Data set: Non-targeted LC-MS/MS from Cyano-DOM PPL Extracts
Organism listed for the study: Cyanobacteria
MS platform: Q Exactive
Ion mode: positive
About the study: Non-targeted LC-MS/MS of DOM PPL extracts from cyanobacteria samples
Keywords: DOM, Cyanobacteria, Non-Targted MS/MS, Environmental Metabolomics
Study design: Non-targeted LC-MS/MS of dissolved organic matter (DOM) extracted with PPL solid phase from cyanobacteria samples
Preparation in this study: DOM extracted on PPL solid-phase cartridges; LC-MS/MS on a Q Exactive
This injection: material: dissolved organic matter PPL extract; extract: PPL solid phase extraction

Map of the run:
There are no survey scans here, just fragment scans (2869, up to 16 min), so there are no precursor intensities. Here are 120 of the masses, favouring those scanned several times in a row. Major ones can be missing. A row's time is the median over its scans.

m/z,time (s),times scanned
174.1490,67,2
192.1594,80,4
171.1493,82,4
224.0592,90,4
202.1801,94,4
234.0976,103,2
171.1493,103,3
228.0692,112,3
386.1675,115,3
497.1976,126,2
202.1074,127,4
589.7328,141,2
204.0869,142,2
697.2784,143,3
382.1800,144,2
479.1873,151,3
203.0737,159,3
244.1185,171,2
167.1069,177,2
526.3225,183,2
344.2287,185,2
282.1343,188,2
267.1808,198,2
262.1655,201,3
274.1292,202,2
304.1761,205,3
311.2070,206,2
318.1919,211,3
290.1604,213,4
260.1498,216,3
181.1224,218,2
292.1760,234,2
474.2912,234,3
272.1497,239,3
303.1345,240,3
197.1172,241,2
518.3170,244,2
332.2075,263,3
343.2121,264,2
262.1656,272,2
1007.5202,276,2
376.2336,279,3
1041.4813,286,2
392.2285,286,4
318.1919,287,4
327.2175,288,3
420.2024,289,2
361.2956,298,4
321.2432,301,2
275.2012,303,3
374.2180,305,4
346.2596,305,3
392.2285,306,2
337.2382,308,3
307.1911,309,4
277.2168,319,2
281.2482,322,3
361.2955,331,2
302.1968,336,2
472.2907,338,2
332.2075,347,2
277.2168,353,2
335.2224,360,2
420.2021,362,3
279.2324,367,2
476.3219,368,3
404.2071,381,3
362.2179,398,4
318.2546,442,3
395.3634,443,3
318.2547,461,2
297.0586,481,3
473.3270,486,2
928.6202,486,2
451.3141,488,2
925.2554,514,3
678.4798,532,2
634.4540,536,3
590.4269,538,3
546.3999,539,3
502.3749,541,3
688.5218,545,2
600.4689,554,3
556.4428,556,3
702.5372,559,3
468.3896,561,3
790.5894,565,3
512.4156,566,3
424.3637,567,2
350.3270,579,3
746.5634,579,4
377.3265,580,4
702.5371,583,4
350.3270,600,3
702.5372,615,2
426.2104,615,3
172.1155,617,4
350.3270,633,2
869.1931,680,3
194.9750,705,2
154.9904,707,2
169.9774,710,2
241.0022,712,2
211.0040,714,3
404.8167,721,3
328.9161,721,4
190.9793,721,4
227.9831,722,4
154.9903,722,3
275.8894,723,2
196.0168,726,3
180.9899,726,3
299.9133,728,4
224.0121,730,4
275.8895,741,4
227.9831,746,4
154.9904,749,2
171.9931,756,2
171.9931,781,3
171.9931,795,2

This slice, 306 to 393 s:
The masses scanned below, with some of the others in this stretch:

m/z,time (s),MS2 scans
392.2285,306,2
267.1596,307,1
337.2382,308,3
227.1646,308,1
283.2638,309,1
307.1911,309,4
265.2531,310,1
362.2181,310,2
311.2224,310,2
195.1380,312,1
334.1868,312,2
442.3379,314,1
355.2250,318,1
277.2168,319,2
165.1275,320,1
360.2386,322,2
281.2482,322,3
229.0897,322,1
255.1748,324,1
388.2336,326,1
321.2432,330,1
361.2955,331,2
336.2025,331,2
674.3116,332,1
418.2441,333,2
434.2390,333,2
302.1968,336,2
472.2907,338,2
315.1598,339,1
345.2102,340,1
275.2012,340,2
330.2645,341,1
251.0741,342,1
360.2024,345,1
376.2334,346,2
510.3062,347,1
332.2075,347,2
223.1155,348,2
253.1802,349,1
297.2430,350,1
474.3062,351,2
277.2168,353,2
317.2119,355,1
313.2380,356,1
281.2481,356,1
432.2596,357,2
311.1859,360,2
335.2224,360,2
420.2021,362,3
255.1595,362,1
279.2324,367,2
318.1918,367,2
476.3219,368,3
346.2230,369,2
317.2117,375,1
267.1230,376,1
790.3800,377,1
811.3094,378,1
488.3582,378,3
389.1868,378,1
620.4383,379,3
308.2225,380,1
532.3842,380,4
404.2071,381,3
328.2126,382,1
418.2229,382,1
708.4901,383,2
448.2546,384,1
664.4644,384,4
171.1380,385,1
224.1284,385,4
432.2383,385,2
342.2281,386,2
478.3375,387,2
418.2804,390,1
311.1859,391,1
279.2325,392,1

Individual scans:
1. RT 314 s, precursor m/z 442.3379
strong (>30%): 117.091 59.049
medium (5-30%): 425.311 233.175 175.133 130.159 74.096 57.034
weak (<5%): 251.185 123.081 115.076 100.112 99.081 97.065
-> Ion formula C21H48NO8+; adduct and structure open. Class: Organooxygen compounds.
Peak assignments: 57.034: C3H5O+ | 59.049: C3H7O+ | 117.091: C6H13O2+ | 175.133: C9H19O3+ | 233.175: C12H25O4+ | 425.311: C21H45O8+

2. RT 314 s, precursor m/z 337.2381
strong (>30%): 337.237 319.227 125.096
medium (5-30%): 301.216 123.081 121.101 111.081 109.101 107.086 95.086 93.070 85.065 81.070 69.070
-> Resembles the [M+H-2H2O]+ spectrum of FA 18:2;O3 (m/z 293.2111); the precursor differs by +C2H4O. Ion formula C20H33O4+. The scaffold is a hypothesis.
Peak assignments: 69.070: C5H9+ | 81.070: C6H9+ | 93.070: C7H9+ | 95.086: C7H11+ | 107.086: C8H11+ | 109.101: C8H13+ | 111.081: C7H11O+ | 121.101: C9H13+ | 123.081: C8H11O+ | 125.096: C8H13O+ | 301.216: C20H29O2+ | 319.227: C20H31O3+ | 337.237: C20H33O4+ (precursor)

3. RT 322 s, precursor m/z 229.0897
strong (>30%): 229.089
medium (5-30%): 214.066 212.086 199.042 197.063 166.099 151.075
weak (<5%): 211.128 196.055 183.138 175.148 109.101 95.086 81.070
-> C11H17O3S+; most likely C11H16O3S as [M+H]+. No structure assigned.
Peak assignments: 81.070: C6H9+ | 95.086: C7H11+ | 109.101: C8H13+ | 151.075: C9H11O2+ | 166.099: C10H14O2+• | 197.063: C10H13O2S+ | 199.042: C9H11O3S+ | 212.086: C11H16O2S+• | 214.066: C10H14O3S+• | 229.089: C11H17O3S+ (precursor)

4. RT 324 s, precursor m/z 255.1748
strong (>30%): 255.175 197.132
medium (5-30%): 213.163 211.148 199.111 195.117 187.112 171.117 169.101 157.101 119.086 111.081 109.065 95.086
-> Ion formula C18H23O+; adduct and structure open.
Peak assignments: 95.086: C7H11+ | 109.065: C7H9O+ | 111.081: C7H11O+ | 119.086: C9H11+ | 157.101: C12H13+ | 169.101: C13H13+ | 171.117: C13H15+ | 187.112: C13H15O+ | 195.117: C15H15+ | 197.132: C15H17+ | 199.111: C14H15O+ | 211.148: C16H19+ | 213.163: C16H21+ | 255.175: C18H23O+ (precursor)

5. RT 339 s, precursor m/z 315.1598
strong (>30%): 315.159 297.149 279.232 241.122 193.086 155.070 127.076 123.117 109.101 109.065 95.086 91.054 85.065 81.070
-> Ion formula C19H23O4+; adduct and structure open.
Peak assignments: 81.070: C6H9+ | 85.065: C5H9O+ | 91.054: C7H7+ | 95.086: C7H11+ | 109.065: C7H9O+ | 109.101: C8H13+ | 123.117: C9H15+ | 127.076: C7H11O2+ | 155.070: C8H11O3+ | 193.086: C11H13O3+ | 241.122: C16H17O2+ | 297.149: C19H21O3+ | 315.159: C19H23O4+ (precursor)

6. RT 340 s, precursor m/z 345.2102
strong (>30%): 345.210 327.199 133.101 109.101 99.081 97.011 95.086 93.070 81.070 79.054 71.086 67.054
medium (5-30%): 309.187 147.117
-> Mass differences fit H2O to 327.199. Small ions: 147.117 C11H15+, 133.101 C10H13+, 109.101 C8H13+, 99.081 C6H11O+, 95.086 C7H11+, 93.070 C7H9+, 81.070 C6H9+, 79.054 C6H7+, 71.086 C5H11+, 67.054 C5H7+.

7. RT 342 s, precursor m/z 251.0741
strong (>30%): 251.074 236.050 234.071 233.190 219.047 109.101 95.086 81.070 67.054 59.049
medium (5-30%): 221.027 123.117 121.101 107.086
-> C13H15O3S+; most likely C13H14O3S as [M+H]+. No structure assigned.
Possible structures for C13H14O3S [M+H]+ (probability): Dichocetide B, COc1cc([S+](C)[O-])c(OC)c2ccccc12 0.34 | something else 0.66
Peak assignments: 59.049: C3H7O+ | 67.054: C5H7+ | 81.070: C6H9+ | 95.086: C7H11+ | 107.086: C8H11+ | 121.101: C9H13+ | 219.047: C12H11O2S+ | 221.027: C11H9O3S+ | 234.071: C13H14O2S+• | 236.050: C12H12O3S+• | 251.074: C13H15O3S+ (precursor)

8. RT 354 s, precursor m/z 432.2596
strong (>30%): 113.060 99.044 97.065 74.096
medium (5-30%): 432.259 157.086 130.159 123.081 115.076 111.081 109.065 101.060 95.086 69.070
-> Ion formula probably C21H38NO8+.
Peak assignments: 69.070: C5H9+ | 95.086: C7H11+ | 97.065: C6H9O+ | 99.044: C5H7O2+ | 101.060: C5H9O2+ | 109.065: C7H9O+ | 111.081: C7H11O+ | 113.060: C6H9O2+ | 115.076: C6H11O2+ | 123.081: C8H11O+ | 157.086: C8H13O3+ | 432.259: C21H38NO8+ (precursor)

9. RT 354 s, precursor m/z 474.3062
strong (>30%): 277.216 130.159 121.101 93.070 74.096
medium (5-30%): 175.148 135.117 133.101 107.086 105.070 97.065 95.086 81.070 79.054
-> Ion formula C24H44NO8+; adduct and structure open.
Peak assignments: 79.054: C6H7+ | 81.070: C6H9+ | 93.070: C7H9+ | 95.086: C7H11+ | 97.065: C6H9O+ | 105.070: C8H9+ | 107.086: C8H11+ | 121.101: C9H13+ | 133.101: C10H13+ | 135.117: C10H15+ | 175.148: C13H19+ | 277.216: C18H29O2+

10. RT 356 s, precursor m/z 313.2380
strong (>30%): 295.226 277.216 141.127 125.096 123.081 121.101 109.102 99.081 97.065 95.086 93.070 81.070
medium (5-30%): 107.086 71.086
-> Ion formula C18H33O4+; adduct and structure open.
Peak assignments: 71.086: C5H11+ | 81.070: C6H9+ | 93.070: C7H9+ | 95.086: C7H11+ | 97.065: C6H9O+ | 99.081: C6H11O+ | 107.086: C8H11+ | 109.102: C8H13+ | 121.101: C9H13+ | 123.081: C8H11O+ | 125.096: C8H13O+ | 141.127: C9H17O+ | 277.216: C18H29O2+ | 295.226: C18H31O3+

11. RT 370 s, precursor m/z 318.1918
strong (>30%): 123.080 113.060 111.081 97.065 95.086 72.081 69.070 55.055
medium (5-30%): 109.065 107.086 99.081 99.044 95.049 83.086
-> Ion formula C15H28NO6+; adduct and structure open.
Peak assignments: 55.055: C4H7+ | 69.070: C5H9+ | 83.086: C6H11+ | 95.049: C6H7O+ | 95.086: C7H11+ | 97.065: C6H9O+ | 99.044: C5H7O2+ | 99.081: C6H11O+ | 107.086: C8H11+ | 109.065: C7H9O+ | 111.081: C7H11O+ | 113.060: C6H9O2+ | 123.080: C8H11O+

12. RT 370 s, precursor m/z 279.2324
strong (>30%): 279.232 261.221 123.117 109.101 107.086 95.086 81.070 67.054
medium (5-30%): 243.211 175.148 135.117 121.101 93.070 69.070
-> Ion formula C18H31O2+; adduct and structure open. Class: Fatty Acyls.
Peak assignments: 67.054: C5H7+ | 69.070: C5H9+ | 81.070: C6H9+ | 93.070: C7H9+ | 95.086: C7H11+ | 107.086: C8H11+ | 109.101: C8H13+ | 121.101: C9H13+ | 123.117: C9H15+ | 135.117: C10H15+ | 175.148: C13H19+ | 243.211: C18H27+ | 261.221: C18H29O+ | 279.232: C18H31O2+ (precursor)

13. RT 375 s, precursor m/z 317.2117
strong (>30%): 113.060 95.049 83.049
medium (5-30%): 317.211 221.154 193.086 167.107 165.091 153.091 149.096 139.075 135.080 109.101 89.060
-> Ion formula C20H29O3+; adduct and structure open.
Peak assignments: 83.049: C5H7O+ | 95.049: C6H7O+ | 109.101: C8H13+ | 113.060: C6H9O2+ | 135.080: C9H11O+ | 139.075: C8H11O2+ | 149.096: C10H13O+ | 153.091: C9H13O2+ | 165.091: C10H13O2+ | 167.107: C10H15O2+ | 193.086: C11H13O3+ | 221.154: C14H21O2+ | 317.211: C20H29O3+ (precursor)

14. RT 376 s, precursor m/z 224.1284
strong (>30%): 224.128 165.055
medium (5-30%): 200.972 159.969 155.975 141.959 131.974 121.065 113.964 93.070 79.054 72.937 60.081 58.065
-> Ion formula C12H18NO3+; adduct and structure open. A better scan would help confirm this.

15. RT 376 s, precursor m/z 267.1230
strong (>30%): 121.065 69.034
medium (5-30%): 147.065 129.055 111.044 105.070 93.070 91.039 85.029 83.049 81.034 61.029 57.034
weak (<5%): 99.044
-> Ion formula C14H19O5+; adduct and structure open.
Possible structures for C14H20O6 [M+H-H2O]+ (probability): Cc1ccc(C2OC(CO)C(O)C(C(O)CO)O2)cc1 0.06 | Cc1ccc(C2OCC(O)C(C(O)C(O)CO)O2)cc1 0.06 | something else 0.88
Peak assignments: 57.034: C3H5O+ | 61.029: C2H5O2+ | 69.034: C4H5O+ | 81.034: C5H5O+ | 83.049: C5H7O+ | 85.029: C4H5O2+ | 91.039: C3H7O3+ | 93.070: C7H9+ | 99.044: C5H7O2+ | 105.070: C8H9+ | 111.044: C6H7O2+ | 121.065: C8H9O+ | 129.055: C6H9O3+ | 147.065: C6H11O4+

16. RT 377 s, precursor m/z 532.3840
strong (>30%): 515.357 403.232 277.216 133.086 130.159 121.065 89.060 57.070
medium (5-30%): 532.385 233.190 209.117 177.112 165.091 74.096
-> Ion formula probably C28H54NO8+.
Peak assignments: 57.070: C4H9+ | 121.065: C8H9O+ | 165.091: C10H13O2+ | 209.117: C12H17O3+ | 233.190: C16H25O+ | 277.216: C18H29O2+ | 403.232: C20H35O8+ | 515.357: C28H51O8+ | 532.385: C28H54NO8+ (precursor)

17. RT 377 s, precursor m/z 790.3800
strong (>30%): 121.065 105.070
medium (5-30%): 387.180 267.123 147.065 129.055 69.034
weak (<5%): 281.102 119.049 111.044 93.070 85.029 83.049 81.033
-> C44H56NO12+; most likely C22H26O6 as [2M+NH4]+. No structure assigned. Another ion of the same compound would help confirm this.
Peak assignments: 69.034: C4H5O+ | 105.070: C8H9+ | 121.065: C8H9O+ | 129.055: C6H9O3+ | 147.065: C6H11O4+ | 267.123: C14H19O5+ | 387.180: C22H27O6+

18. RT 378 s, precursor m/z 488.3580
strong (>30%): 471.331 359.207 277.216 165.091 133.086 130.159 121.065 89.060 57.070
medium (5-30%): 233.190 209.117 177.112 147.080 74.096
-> Ion formula C26H50NO7+; adduct and structure open. Class: Benzene and substituted derivatives.
Peak assignments: 57.070: C4H9+ | 121.065: C8H9O+ | 147.080: C10H11O+ | 165.091: C10H13O2+ | 209.117: C12H17O3+ | 233.190: C16H25O+ | 359.207: C18H31O7+ | 471.331: C26H47O7+

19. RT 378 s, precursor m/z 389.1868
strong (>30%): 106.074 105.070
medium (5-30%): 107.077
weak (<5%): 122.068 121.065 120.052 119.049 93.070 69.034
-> Small ions: 105.070 C8H9+. Candidate ion formulas, none certain: C24H25N2O3+, score 0.80. The first would be C24H24N2O3 as [M+H]+.

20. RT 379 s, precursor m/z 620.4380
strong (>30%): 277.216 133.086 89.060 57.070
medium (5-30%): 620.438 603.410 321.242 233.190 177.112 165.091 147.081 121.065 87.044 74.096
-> Ion formula C32H62NO10+; adduct and structure open.
Peak assignments: 57.070: C4H9+ | 87.044: C4H7O2+ | 89.060: C4H9O2+ | 121.065: C8H9O+ | 133.086: C6H13O3+ | 147.081: C10H11O+ | 165.091: C10H13O2+ | 177.112: C8H17O4+ | 233.190: C16H25O+ | 277.216: C18H29O2+ | 321.242: C20H33O3+ | 603.410: C32H59O10+ | 620.438: C32H62NO10+ (precursor)

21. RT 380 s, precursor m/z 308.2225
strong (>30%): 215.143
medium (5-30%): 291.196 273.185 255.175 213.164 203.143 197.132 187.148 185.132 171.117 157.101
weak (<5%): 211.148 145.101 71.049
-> Ion formula C18H30NO3+; adduct and structure open.
Peak assignments: 157.101: C12H13+ | 187.148: C14H19+ | 197.132: C15H17+ | 203.143: C14H19O+ | 213.164: C16H21+ | 215.143: C15H19O+ | 255.175: C18H23O+ | 273.185: C18H25O2+ | 291.196: C18H27O3+

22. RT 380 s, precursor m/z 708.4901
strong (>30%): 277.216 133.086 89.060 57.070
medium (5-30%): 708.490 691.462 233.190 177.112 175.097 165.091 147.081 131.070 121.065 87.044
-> [M+NH4]+ of C36H66O12; best candidate, uncertain: Octoxynol-11, CC(C)(C)CC(C)(C)c1ccc(OCCOCCOCCOCCOCCOCCOCCOCCOCCOCCOCCO)cc1. Class: Benzene and substituted derivatives.
Possible structures for C36H66O12 [M+NH4]+ (probability): Octoxynol-11, CC(C)(C)CC(C)(C)c1ccc(OCCOCCOCCOCCOCCOCCOCCOCCOCCOCCOCCO)cc1 0.65 | CCCCCCCCc1ccc(OCCOCCOCCOCCOCCOCCOCCOCCOCCOCCOCCO)cc1 0.03 | something else 0.32
Peak assignments: 57.070: C4H9+ | 87.044: C4H7O2+ | 89.060: C4H9O2+ | 121.065: C8H9O+ | 131.070: C6H11O3+ | 133.086: C6H13O3+ | 147.081: C10H11O+ | 165.091: C10H13O2+ | 175.097: C8H15O4+ | 177.112: C8H17O4+ | 233.190: C16H25O+ | 277.216: C18H29O2+ | 691.462: C36H67O12+ | 708.490: C36H70NO12+ (precursor)

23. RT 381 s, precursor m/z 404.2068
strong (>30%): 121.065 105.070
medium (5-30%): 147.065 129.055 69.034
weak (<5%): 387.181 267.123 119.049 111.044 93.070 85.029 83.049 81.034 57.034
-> Elutes with scan 17, and together they fit one molecule, C22H26O6, as [2M+NH4]+ there and [M+NH4]+ here. That would make the ion C22H30NO6+.
Possible structures for C22H26O6 [M+NH4]+ (probability): Cc1ccc(C2OC3COC(c4ccc(C)cc4)OC3C(C(O)CO)O2)cc1 0.47 | Cc1ccc(C2OCC(C(O)C(O)C3COC(c4ccc(C)cc4)O3)O2)cc1 0.09 | Cc1ccccc1C1OC2COC(c3ccccc3C)OC2C(C(O)CO)O1 0.04 | Cc1ccc(C2OCC(C3OC(c4ccc(C)cc4)OC3C(O)CO)O2)cc1 0.03 | something else 0.37
Peak assignments: 69.034: C4H5O+ | 93.070: C7H9+ | 105.070: C8H9+ | 111.044: C6H7O2+ | 121.065: C8H9O+ | 129.055: C6H9O3+ | 147.065: C6H11O4+ | 267.123: C14H19O5+

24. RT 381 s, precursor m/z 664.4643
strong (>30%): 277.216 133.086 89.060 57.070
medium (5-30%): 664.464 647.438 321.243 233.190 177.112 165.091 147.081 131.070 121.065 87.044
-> Ion formula C34H66NO11+; adduct and structure open. Class: Benzene and substituted derivatives.
Peak assignments: 57.070: C4H9+ | 87.044: C4H7O2+ | 89.060: C4H9O2+ | 121.065: C8H9O+ | 131.070: C6H11O3+ | 133.086: C6H13O3+ | 147.081: C10H11O+ | 165.091: C10H13O2+ | 177.112: C8H17O4+ | 233.190: C16H25O+ | 277.216: C18H29O2+ | 321.243: C20H33O3+ | 647.438: C34H63O11+ | 664.464: C34H66NO11+ (precursor)

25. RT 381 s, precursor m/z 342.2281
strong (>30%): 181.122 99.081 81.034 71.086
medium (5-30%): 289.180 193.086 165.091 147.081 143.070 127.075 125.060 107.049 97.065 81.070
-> Ion formula C18H32NO5+; adduct and structure open.
Peak assignments: 71.086: C5H11+ | 81.034: C5H5O+ | 81.070: C6H9+ | 97.065: C6H9O+ | 99.081: C6H11O+ | 107.049: C7H7O+ | 125.060: C7H9O2+ | 127.075: C7H11O2+ | 143.070: C7H11O3+ | 147.081: C10H11O+ | 165.091: C10H13O2+ | 181.122: C11H17O2+ | 289.180: C18H25O3+

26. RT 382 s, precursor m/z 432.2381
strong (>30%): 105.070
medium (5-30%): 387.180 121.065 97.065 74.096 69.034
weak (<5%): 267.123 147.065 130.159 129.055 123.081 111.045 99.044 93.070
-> Ion formula probably C24H34NO6+. A better scan would help confirm this.
Peak assignments: 69.034: C4H5O+ | 74.096: C4H12N+ | 97.065: C6H9O+ | 99.044: C5H7O2+ | 105.070: C8H9+ | 121.065: C8H9O+ | 129.055: C6H9O3+ | 130.159: C8H20N+ | 147.065: C6H11O4+ | 267.123: C14H19O5+ | 387.180: C22H27O6+

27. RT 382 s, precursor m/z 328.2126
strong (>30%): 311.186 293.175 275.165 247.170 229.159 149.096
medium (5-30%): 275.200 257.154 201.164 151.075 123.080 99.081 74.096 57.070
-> Ion formula C17H30NO5+; adduct and structure open.
Peak assignments: 57.070: C4H9+ | 99.081: C6H11O+ | 123.080: C8H11O+ | 149.096: C10H13O+ | 151.075: C9H11O2+ | 201.164: C15H21+ | 229.159: C16H21O+ | 247.170: C16H23O2+ | 257.154: C17H21O2+ | 275.165: C17H23O3+ | 293.175: C17H25O4+ | 311.186: C17H27O5+

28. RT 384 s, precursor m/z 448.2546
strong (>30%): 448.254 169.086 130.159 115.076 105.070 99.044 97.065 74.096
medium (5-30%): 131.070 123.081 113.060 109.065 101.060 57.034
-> Candidate ion formulas, none certain: C21H38NO9+, score 0.84. Assuming C21H38NO9+: assigned ions: 169.086 C9H13O3+, 131.070 C6H11O3+, 123.081 C8H11O+, 115.076 C6H11O2+, 113.060 C6H9O2+, 109.065 C7H9O+, 105.070 C8H9+, 101.060 C5H9O2+, 99.044 C5H7O2+, 97.065 C6H9O+, 57.034 C3H5O+.

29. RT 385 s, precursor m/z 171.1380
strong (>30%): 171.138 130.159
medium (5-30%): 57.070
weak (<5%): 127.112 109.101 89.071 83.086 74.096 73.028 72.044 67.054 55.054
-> Ion formula probably C10H19O2+.

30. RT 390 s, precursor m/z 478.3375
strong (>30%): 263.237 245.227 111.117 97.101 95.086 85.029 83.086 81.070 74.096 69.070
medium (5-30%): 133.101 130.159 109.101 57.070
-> Candidate ion formulas, none certain: C24H48NO8+, score 0.65; C28H48NO3S+, score 0.08. Assuming C24H48NO8+: fragment formulas: 245.227 C18H29+, 133.101 C10H13+, 111.117 C8H15+, 109.101 C8H13+, 97.101 C7H13+, 95.086 C7H11+, 85.029 C4H5O2+, 83.086 C6H11+, 81.070 C6H9+, 69.070 C5H9+, 57.070 C4H9+.

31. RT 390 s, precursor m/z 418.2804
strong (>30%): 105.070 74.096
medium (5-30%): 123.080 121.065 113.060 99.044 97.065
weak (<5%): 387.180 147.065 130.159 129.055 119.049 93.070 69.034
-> Ion formula probably C21H40NO7+. The call may need more than this one scan.
Peak assignments: 69.034: C4H5O+ | 93.070: C7H9+ | 97.065: C6H9O+ | 99.044: C5H7O2+ | 105.070: C8H9+ | 113.060: C6H9O2+ | 121.065: C8H9O+ | 123.080: C8H11O+

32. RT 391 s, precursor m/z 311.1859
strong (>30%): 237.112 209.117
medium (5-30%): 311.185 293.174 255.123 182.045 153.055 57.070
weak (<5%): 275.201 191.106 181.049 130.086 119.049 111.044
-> C17H27O5+; most likely C17H26O5 as [M+H]+. No structure assigned.
Peak assignments: 57.070: C4H9+ | 111.044: C6H7O2+ | 153.055: C8H9O3+ | 181.049: C9H9O4+ | 191.106: C12H15O2+ | 209.117: C12H17O3+ | 237.112: C13H17O4+ | 255.123: C13H19O5+ | 293.174: C17H25O4+ | 311.185: C17H27O5+ (precursor)

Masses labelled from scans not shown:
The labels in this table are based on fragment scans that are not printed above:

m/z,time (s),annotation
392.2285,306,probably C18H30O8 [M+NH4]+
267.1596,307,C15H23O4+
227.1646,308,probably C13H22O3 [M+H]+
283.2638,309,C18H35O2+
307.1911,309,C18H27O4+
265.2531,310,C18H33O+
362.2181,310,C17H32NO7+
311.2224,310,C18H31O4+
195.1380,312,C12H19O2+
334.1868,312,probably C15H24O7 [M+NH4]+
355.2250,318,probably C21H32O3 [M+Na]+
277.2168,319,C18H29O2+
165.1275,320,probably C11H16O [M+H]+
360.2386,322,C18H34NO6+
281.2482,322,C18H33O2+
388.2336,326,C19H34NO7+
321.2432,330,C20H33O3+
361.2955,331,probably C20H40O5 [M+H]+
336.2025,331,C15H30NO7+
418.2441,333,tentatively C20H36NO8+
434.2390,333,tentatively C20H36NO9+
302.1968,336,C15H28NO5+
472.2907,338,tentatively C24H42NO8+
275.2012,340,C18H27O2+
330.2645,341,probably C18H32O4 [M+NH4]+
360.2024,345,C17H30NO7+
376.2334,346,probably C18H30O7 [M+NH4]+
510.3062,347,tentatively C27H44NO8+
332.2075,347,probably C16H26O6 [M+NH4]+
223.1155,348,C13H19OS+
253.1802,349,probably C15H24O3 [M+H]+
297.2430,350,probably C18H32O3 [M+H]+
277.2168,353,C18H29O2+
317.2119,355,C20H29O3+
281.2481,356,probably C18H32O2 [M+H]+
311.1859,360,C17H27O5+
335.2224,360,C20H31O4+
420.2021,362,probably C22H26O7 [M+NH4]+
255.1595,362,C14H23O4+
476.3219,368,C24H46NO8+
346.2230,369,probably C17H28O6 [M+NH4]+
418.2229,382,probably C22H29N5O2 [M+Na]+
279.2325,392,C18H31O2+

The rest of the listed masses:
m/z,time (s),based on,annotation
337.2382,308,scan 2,C20H33O4+
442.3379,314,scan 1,C21H48NO8+
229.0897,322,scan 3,probably C11H16O3S [M+H]+
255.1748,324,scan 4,C18H23O+
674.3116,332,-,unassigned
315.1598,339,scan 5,C19H23O4+
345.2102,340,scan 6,unassigned
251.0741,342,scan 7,probably C13H14O3S [M+H]+
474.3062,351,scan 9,C24H44NO8+
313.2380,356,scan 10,C18H33O4+
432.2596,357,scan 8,tentatively C21H38NO8+
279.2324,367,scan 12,C18H31O2+
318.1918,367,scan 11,C15H28NO6+
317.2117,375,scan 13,C20H29O3+
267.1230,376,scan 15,C14H19O5+
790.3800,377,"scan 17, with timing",probably [2M+NH4]+ of the molecule that gives 404.2071 (C22H26O6)
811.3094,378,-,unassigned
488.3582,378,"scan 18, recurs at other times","C26H50NO7+ (perhaps background, or a peak's tail)"
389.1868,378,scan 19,unassigned
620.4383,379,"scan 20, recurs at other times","C32H62NO10+ (perhaps background, or a peak's tail)"
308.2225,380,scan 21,C18H30NO3+
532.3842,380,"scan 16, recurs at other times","tentatively C28H54NO8+ (perhaps background, or a peak's tail)"
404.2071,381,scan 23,probably C22H26O6 [M+NH4]+
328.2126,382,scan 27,C17H30NO5+
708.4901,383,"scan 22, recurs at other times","tentatively Octoxynol-11, C36H66O12 [M+NH4]+, usually a lab contaminant (perhaps background, or a peak's tail)"
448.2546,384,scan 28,unassigned
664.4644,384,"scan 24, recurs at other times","C34H66NO11+ (perhaps background, or a peak's tail)"
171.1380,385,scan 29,tentatively C10H19O2+
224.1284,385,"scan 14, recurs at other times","probably C12H18NO3+ (perhaps background, or a peak's tail)"
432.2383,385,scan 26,tentatively C24H34NO6+
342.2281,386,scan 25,C18H32NO5+
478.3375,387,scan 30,unassigned
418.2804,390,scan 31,tentatively C21H40NO7+
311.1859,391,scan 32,probably C17H26O5 [M+H]+

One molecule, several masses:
- At 381 s, 2 masses probably come from one molecule, C22H26O6: 404.2071 [M+NH4]+ and 790.3800 [2M+NH4]+.